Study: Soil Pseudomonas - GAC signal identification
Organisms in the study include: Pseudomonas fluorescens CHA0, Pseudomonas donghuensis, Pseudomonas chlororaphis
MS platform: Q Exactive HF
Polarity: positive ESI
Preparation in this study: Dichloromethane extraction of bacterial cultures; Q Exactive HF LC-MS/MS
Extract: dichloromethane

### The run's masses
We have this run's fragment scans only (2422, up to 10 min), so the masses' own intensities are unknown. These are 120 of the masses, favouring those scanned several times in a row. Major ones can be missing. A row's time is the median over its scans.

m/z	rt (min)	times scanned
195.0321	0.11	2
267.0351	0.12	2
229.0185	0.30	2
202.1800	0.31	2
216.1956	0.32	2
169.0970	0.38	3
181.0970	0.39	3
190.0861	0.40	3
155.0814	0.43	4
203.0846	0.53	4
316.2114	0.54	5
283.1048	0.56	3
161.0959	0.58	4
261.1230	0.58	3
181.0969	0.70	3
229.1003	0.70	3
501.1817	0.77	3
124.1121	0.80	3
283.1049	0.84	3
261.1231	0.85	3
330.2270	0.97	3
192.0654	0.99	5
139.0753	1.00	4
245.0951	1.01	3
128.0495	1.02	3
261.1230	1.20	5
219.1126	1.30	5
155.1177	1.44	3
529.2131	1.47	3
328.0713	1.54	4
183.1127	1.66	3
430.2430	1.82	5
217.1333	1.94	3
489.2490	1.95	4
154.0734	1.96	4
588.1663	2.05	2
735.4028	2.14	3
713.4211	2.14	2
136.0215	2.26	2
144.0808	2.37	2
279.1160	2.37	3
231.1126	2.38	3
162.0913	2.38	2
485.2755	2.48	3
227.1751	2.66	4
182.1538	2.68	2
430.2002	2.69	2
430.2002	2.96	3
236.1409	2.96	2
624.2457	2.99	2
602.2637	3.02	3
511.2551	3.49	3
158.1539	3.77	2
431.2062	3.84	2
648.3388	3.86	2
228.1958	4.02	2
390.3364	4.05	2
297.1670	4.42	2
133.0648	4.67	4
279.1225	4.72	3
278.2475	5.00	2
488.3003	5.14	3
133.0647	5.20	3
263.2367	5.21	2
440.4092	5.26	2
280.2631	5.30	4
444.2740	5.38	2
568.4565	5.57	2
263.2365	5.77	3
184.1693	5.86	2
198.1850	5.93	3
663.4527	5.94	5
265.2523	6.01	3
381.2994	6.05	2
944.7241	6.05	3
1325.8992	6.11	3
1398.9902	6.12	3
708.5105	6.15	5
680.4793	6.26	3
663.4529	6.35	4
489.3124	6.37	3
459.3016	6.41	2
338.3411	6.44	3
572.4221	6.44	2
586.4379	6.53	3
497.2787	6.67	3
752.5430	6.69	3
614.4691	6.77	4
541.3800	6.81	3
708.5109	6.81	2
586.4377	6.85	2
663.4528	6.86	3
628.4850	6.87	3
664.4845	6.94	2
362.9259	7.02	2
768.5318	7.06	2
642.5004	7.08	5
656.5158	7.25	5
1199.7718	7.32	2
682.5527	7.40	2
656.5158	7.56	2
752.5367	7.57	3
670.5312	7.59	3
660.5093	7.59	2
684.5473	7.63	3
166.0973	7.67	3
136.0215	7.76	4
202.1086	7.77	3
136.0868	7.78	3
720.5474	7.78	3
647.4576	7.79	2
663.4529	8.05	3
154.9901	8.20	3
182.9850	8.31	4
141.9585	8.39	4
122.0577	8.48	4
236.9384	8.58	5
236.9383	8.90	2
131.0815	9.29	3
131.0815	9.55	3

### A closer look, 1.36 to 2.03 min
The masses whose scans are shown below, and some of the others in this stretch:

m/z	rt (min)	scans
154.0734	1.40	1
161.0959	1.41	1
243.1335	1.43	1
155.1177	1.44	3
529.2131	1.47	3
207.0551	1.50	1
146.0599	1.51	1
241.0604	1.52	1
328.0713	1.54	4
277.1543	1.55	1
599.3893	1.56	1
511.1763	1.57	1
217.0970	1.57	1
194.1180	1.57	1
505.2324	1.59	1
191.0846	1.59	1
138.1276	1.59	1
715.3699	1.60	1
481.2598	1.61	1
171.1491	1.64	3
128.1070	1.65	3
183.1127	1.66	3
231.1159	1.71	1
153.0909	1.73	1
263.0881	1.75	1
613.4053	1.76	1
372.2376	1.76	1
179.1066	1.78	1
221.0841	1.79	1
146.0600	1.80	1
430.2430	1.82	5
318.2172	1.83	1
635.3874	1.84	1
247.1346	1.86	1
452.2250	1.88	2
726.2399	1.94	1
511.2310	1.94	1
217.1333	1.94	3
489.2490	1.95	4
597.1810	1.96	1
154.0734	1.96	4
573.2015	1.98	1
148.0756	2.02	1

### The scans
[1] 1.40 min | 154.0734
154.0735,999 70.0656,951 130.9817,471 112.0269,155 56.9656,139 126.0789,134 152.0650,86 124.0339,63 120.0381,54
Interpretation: Precursor loses CO to 126.0789, C3H6 to 112.0269. No formula scored well. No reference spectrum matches.

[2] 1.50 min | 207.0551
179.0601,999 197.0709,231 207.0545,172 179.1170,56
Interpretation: C13H8N2O2, seen as [M+H-H2O]+; assigned to phenazine-1-carboxylic acid, O=C(O)c1cccc2nc3ccccc3nc12.
Candidates for C13H8N2O2 [M+H-H2O]+, with the chance of each:
  phenazine-1-carboxylic acid, O=C(O)c1cccc2nc3ccccc3nc12 0.96
  not listed 0.04
Annotated peaks:
  207.0545 = C13H7N2O+ precursor
  179.0601 = C12H7N2+ (CO lost)

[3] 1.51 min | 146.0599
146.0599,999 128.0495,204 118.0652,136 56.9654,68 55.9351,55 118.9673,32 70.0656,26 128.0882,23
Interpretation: Ion formula C9H8NO+; adduct and structure open. Class: Quinolines and derivatives.
Annotated peaks:
  146.0599 = C9H8NO+ precursor
  128.0495 = C9H6N+ (H2O lost)
  118.0652 = C8H8N+ (CO lost)

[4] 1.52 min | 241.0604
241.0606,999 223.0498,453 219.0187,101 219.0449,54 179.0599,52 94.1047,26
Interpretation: Tentative composition C13H9N2O3+.
Candidates for C13H8N2O3 [M+H]+, with the chance of each:
  2-Hydroxyphenanzine-1-Carboxylic acid, O=C(O)c1c(O)ccc2nc3ccccc3nc12 0.28
  6-hydroxyphenazine-1-carboxylic acid, O=C(O)c1cccc2nc3c(O)cccc3nc12 0.05
  not listed 0.67
Annotated peaks:
  241.0606 = C13H9N2O3+ precursor
  223.0498 = C13H7N2O2+ (H2O lost)
  179.0599 = C12H7N2+ (CH2O3 lost)

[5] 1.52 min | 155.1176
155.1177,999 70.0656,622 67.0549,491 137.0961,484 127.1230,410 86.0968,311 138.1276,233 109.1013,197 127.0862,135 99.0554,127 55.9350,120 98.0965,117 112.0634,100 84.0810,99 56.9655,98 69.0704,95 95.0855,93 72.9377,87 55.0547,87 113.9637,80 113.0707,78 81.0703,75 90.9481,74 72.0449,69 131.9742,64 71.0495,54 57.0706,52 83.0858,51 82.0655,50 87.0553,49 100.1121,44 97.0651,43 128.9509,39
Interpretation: Likely formula C8H14N2O ([M+H]+, ion C8H15N2O+).
Annotated peaks:
  155.1177 = C8H15N2O+ precursor
  127.1230 = C7H15N2+ (CO lost)
  127.0862 = C6H11N2O+ (C2H4 lost)
  113.0707 = C5H9N2O+ (C3H6 lost)
  100.1121 = C6H14N+ (C2HNO lost)
  99.0554 = C4H7N2O+ (C4H8 lost)
  98.0965 = C6H12N+ (C2H3NO lost)
  97.0651 = C6H9O+ (C2H6N2 lost)
  95.0855 = C7H11+ (CH4N2O lost)
  87.0553 = C3H7N2O+ (C5H8 lost)
  86.0968 = C5H12N+ (C3H3NO lost)
  84.0810 = C5H10N+ (C3H5NO lost)
  83.0858 = C6H11+ (C2H4N2O lost)
  82.0655 = C5H8N+ (C3H7NO lost)
  81.0703 = C6H9+ (C2H6N2O lost)
  72.0449 = C3H6NO+ (C5H9N lost)
  71.0495 = C4H7O+ (C4H8N2 lost)
  70.0656 = C4H8N+ (C4H7NO lost)
  69.0704 = C5H9+ (C3H6N2O lost)
  67.0549 = C5H7+ (C3H8N2O lost)
  57.0706 = C4H9+ (C4H6N2O lost)
  55.0547 = C4H7+

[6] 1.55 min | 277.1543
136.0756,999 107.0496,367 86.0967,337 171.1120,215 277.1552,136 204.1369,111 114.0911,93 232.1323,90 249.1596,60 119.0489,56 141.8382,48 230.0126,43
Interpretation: C15H20N2O3, seen as [M+H]+. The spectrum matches Cyclo(Tyr-Leu), CC(C)CC1NC(=O)C(Cc2ccc(O)cc2)NC1=O (MSI level 2). Stereochemistry is not determined.
Annotated peaks:
  277.1552 = C15H21N2O3+ precursor
  136.0756 = C8H10NO+
  107.0496 = C7H7O+
  86.0967 = C5H12N+

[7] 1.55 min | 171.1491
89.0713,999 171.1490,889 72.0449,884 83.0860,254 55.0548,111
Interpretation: Likely formula C9H18N2O ([M+H]+, ion C9H19N2O+).
Candidates for C9H18N2O [M+H]+, with the chance of each:
  3-Cyclohexyl-1,1-dimethylurea, CN(C)C(=O)NC1CCCCC1 0.28
  not listed 0.72
Annotated peaks:
  171.1490 = C9H19N2O+ precursor
  89.0713 = C3H9N2O+ (C6H10 lost)
  83.0860 = C6H11+ (C3H8N2O lost)
  72.0449 = C3H6NO+ (C6H13N lost)
  55.0548 = C4H7+

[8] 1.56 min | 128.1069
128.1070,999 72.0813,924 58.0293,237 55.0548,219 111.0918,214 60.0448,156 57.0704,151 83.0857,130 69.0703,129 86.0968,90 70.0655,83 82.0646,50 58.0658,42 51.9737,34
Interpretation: Ion formula C7H14NO+; adduct and structure open.
Annotated peaks:
  128.1070 = C7H14NO+ precursor
  86.0968 = C5H12N+ (C2H2O lost)
  83.0857 = C6H11+ (CH3NO lost)
  82.0646 = C5H8N+ (C2H6O lost)
  72.0813 = C4H10N+ (C3H4O lost)
  70.0655 = C4H8N+ (C3H6O lost)
  69.0703 = C5H9+ (C2H5NO lost)
  60.0448 = C2H6NO+ (C5H8 lost)
  58.0658 = C3H8N+ (C4H6O lost)
  58.0293 = C2H4NO+ (C5H10 lost)
  57.0704 = C4H9+ (C3H5NO lost)
  55.0548 = C4H7+ (C3H7NO lost)

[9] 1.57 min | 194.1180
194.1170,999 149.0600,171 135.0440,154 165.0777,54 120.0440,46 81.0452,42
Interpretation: Precursor loses C2H7N to 149.0600, C3H9N to 135.0440. No formula scored well. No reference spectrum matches.

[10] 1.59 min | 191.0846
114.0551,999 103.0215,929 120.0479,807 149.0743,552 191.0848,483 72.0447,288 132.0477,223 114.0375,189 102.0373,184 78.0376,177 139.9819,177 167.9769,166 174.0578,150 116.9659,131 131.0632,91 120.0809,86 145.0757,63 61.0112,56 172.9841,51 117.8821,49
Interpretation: Likely formula C7H14N2O2S ([M+H]+, ion C7H15N2O2S+). Class: Carboxylic acids and derivatives.
Candidates for C7H14N2O2S [M+H]+, with the chance of each:
  S-[2-(3-aminopropanoylamino)ethyl] ethanethioate, CC(=O)SCCNC(=O)CCN 0.38
  CC(=O)NCCC(=O)SCCN (in silico) 0.04
  not listed 0.58
Annotated peaks:
  191.0848 = C7H15N2O2S+ precursor
  174.0578 = C7H12NO2S+ (NH3 lost)
  149.0743 = C5H13N2OS+ (C2H2O lost)
  132.0477 = C5H10NOS+ (C2H5NO lost)
  131.0632 = C5H11N2S+ (C2H4O2 lost)
  120.0479 = C4H10NOS+ (C3H5NO lost)
  114.0551 = C5H8NO2+ (C2H7NS lost)
  114.0375 = C5H8NS+ (C2H7NO2 lost)
  103.0215 = C4H7OS+ (C3H8N2O lost)
  102.0373 = C4H8NS+ (C3H7NO2 lost)
  78.0376 = C2H8NS+
  72.0447 = C3H6NO+
  61.0112 = C2H5S+

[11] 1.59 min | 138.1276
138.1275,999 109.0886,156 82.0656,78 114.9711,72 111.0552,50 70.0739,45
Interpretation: Likely formula C9H15N ([M+H]+, ion C9H16N+).
Candidates for C9H15N [M+H]+, with the chance of each:
  CCC=CN1C=CCCC1 (in silico) 0.06
  1-ethyl-2,3,5,6-tetrahydro-1H-pyrrolizine, CCC1CCN2CCC=C12 0.04
  4-methyl-2,3-dimethylidenehexan-1-imine, C=C(C=N)C(=C)C(C)CC 0.03
  not listed 0.87
Annotated peaks:
  138.1275 = C9H16N+ precursor
  82.0656 = C5H8N+ (C4H8 lost)

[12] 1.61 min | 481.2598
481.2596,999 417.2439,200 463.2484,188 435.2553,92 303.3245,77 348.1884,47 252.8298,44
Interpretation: Precursor loses CH2O2 to 435.2553, CH2O2 + H2O to 417.2439. Candidate ion formulas, none certain: C24H42NaO6S+ 0.09. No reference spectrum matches.

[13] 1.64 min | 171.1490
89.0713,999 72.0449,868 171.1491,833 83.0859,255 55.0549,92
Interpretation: Likely formula C9H18N2O ([M+H]+, ion C9H19N2O+).
Candidates for C9H18N2O [M+H]+, with the chance of each:
  3-Cyclohexyl-1,1-dimethylurea, CN(C)C(=O)NC1CCCCC1 0.28
  not listed 0.72
Annotated peaks:
  171.1491 = C9H19N2O+ precursor
  89.0713 = C3H9N2O+ (C6H10 lost)
  83.0859 = C6H11+ (C3H8N2O lost)
  72.0449 = C3H6NO+ (C6H13N lost)
  55.0549 = C4H7+

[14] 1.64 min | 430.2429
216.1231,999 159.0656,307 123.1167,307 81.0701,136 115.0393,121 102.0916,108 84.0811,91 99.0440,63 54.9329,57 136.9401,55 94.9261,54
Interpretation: Likely formula C21H35NO8 ([M+H]+, ion C21H36NO8+).
Candidates for C21H35NO8 [M+H]+, with the chance of each:
  COC(=O)CCC(=O)OCCN1C(C)(C)CC(OC(=O)CCC(=O)OC)CC1(C)C 0.61
  not listed 0.39
Annotated peaks:
  216.1231 = C10H18NO4+
  159.0656 = C7H11O4+
  123.1167 = C9H15+
  115.0393 = C5H7O3+
  102.0916 = C5H12NO+
  99.0440 = C5H7O2+
  84.0811 = C5H10N+
  81.0701 = C6H9+

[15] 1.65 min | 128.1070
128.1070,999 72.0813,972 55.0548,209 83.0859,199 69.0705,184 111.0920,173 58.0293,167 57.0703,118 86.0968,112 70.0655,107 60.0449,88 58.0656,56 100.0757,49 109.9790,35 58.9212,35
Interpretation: Ion formula C7H14NO+; adduct and structure open.
Annotated peaks:
  128.1070 = C7H14NO+ precursor
  100.0757 = C5H10NO+ (C2H4 lost)
  86.0968 = C5H12N+ (C2H2O lost)
  83.0859 = C6H11+ (CH3NO lost)
  72.0813 = C4H10N+ (C3H4O lost)
  70.0655 = C4H8N+ (C3H6O lost)
  69.0705 = C5H9+ (C2H5NO lost)
  60.0449 = C2H6NO+ (C5H8 lost)
  58.0656 = C3H8N+ (C4H6O lost)
  58.0293 = C2H4NO+ (C5H10 lost)
  57.0703 = C4H9+ (C3H5NO lost)
  55.0548 = C4H7+ (C3H7NO lost)

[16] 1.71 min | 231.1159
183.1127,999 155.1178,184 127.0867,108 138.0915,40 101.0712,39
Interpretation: Ion formula C10H19N2O2S+; adduct and structure open.
Annotated peaks:
  183.1127 = C9H15N2O2+ (CH4S lost)
  155.1178 = C8H15N2O+ (C2H4OS lost)
  138.0915 = C8H12NO+ (C2H7NOS lost)
  127.0867 = C6H11N2O+

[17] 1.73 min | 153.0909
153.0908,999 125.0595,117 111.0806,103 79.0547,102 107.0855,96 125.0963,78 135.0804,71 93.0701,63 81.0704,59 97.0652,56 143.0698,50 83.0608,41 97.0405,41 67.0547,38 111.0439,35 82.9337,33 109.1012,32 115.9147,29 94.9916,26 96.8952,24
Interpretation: Ion formula C9H13O2+; adduct and structure open.
Annotated peaks:
  153.0908 = C9H13O2+ precursor
  135.0804 = C9H11O+ (H2O lost)
  125.0963 = C8H13O+ (CO lost)
  125.0595 = C7H9O2+ (C2H4 lost)
  111.0806 = C7H11O+ (C2H2O lost)
  111.0439 = C6H7O2+ (C3H6 lost)
  109.1012 = C8H13+ (CO2 lost)
  107.0855 = C8H11+ (CH2O2 lost)
  97.0652 = C6H9O+ (C3H4O lost)
  93.0701 = C7H9+ (C2H4O2 lost)
  81.0704 = C6H9+ (C3H4O2 lost)
  79.0547 = C6H7+ (C3H6O2 lost)
  67.0547 = C5H7+ (C4H6O2 lost)

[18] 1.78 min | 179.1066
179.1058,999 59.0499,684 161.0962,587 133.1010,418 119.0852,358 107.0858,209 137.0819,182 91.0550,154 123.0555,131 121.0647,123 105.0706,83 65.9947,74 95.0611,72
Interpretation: Ion formula C11H15O2+; adduct and structure open. Possibly formed in the source.
Annotated peaks:
  179.1058 = C11H15O2+ precursor
  161.0962 = C11H13O+ (H2O lost)
  133.1010 = C10H13+ (CH2O2 lost)
  121.0647 = C8H9O+ (C3H6O lost)
  119.0852 = C9H11+ (C2H4O2 lost)
  107.0858 = C8H11+ (C3H4O2 lost)
  105.0706 = C8H9+ (C3H6O2 lost)
  91.0550 = C7H7+ (C4H8O2 lost)
  59.0499 = C3H7O+

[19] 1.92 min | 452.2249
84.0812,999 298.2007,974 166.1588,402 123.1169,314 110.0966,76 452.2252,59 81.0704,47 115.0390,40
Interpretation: This mass peaks at the same time as that of scan 14, and together they fit one molecule, C21H35NO8, as [M+H]+ there and [M+Na]+ here. Tentatively COC(=O)CCC(=O)OCCN1C(C)(C)CC(OC(=O)CCC(=O)OC)CC1(C)C or a related isomer (C21H35NO8, [M+Na]+).
Candidates for C21H35NO8 [M+Na]+, with the chance of each:
  COC(=O)CCC(=O)OCCN1C(C)(C)CC(OC(=O)CCC(=O)OC)CC1(C)C 0.38
  not listed 0.62
Annotated peaks:
  452.2252 = C21H35NNaO8+ precursor
  298.2007 = C16H28NO4+
  166.1588 = C11H20N+
  123.1169 = C9H15+
  115.0390 = C5H7O3+
  110.0966 = C7H12N+
  84.0812 = C5H10N+
  81.0704 = C6H9+

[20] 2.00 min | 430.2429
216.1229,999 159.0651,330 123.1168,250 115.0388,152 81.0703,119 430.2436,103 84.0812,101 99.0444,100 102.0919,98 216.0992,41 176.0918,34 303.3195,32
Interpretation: Comes out with scan 19, and the two masses fit one molecule, C21H35NO8, as [M+Na]+ there and [M+H]+ here. So this ion is probably C21H36NO8+.
Candidates for C21H35NO8 [M+H]+, with the chance of each:
  COC(=O)CCC(=O)OCCN1C(C)(C)CC(OC(=O)CCC(=O)OC)CC1(C)C 0.61
  not listed 0.39
Annotated peaks:
  430.2436 = C21H36NO8+ precursor
  216.1229 = C10H18NO4+
  159.0651 = C7H11O4+
  123.1168 = C9H15+
  115.0388 = C5H7O3+
  102.0919 = C5H12NO+
  99.0444 = C5H7O2+
  84.0812 = C5H10N+
  81.0703 = C6H9+

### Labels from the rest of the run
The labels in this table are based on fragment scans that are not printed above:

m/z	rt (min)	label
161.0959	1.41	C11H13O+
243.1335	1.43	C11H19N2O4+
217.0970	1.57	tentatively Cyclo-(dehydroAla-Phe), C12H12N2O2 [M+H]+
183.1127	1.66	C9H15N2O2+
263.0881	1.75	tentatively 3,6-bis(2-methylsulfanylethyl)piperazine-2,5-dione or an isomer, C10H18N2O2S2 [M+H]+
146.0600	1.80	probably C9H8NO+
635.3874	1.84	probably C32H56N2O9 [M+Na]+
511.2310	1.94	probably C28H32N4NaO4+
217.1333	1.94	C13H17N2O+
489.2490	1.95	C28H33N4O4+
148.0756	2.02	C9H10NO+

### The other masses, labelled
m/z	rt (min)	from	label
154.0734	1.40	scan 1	not assigned
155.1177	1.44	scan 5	probably C8H14N2O [M+H]+
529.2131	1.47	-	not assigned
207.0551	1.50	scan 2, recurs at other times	phenazine-1-carboxylic acid, C13H8N2O2 [M+H-H2O]+ (perhaps background, or a peak's tail)
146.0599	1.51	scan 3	C9H8NO+
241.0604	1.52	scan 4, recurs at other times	tentatively C13H9N2O3+ (perhaps background, or a peak's tail)
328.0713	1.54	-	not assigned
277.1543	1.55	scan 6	putatively Cyclo(Tyr-Leu) or an isomer, C15H20N2O3 [M+H]+
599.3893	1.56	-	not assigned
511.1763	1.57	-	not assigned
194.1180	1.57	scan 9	not assigned
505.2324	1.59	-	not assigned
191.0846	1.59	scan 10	probably C7H14N2O2S [M+H]+
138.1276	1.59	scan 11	probably C9H15N [M+H]+
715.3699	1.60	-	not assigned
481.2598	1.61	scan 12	not assigned
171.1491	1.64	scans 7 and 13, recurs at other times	probably C9H18N2O [M+H]+ (perhaps background, or a peak's tail)
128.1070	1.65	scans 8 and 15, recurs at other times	C7H14NO+ (perhaps background, or a peak's tail)
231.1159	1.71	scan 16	C10H19N2O2S+
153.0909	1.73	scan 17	C9H13O2+
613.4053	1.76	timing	probably [M+H]+ of the molecule that gives 635.3874 (C32H56N2O9)
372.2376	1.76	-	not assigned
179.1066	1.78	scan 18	C11H15O2+
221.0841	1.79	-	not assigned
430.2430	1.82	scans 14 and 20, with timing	probably [M+H]+ of the molecule that gives 452.2250 (C21H35NO8), usually a lab contaminant
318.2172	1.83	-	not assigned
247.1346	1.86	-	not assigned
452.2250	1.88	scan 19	tentatively COC(=O)CCC(=O)OCCN1C(C)(C)CC(OC(=O)CCC(=O)OC)CC1(C)C or an isomer, C21H35NO8 [M+Na]+, usually a lab contaminant
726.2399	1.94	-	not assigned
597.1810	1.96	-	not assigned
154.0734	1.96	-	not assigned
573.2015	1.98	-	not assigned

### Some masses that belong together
- At 1.84 min, 2 masses probably come from one molecule, C32H56N2O9: 635.3874 [M+Na]+ and 613.4053 [M+H]+.
- At 1.88 min, 2 masses probably come from one molecule, tentatively COC(=O)CCC(=O)OCCN1C(C)(C)CC(OC(=O)CCC(=O)OC)CC1(C)C or an isomer (C21H35NO8), usually a lab contaminant: 452.2250 [M+Na]+ and 430.2430 [M+H]+.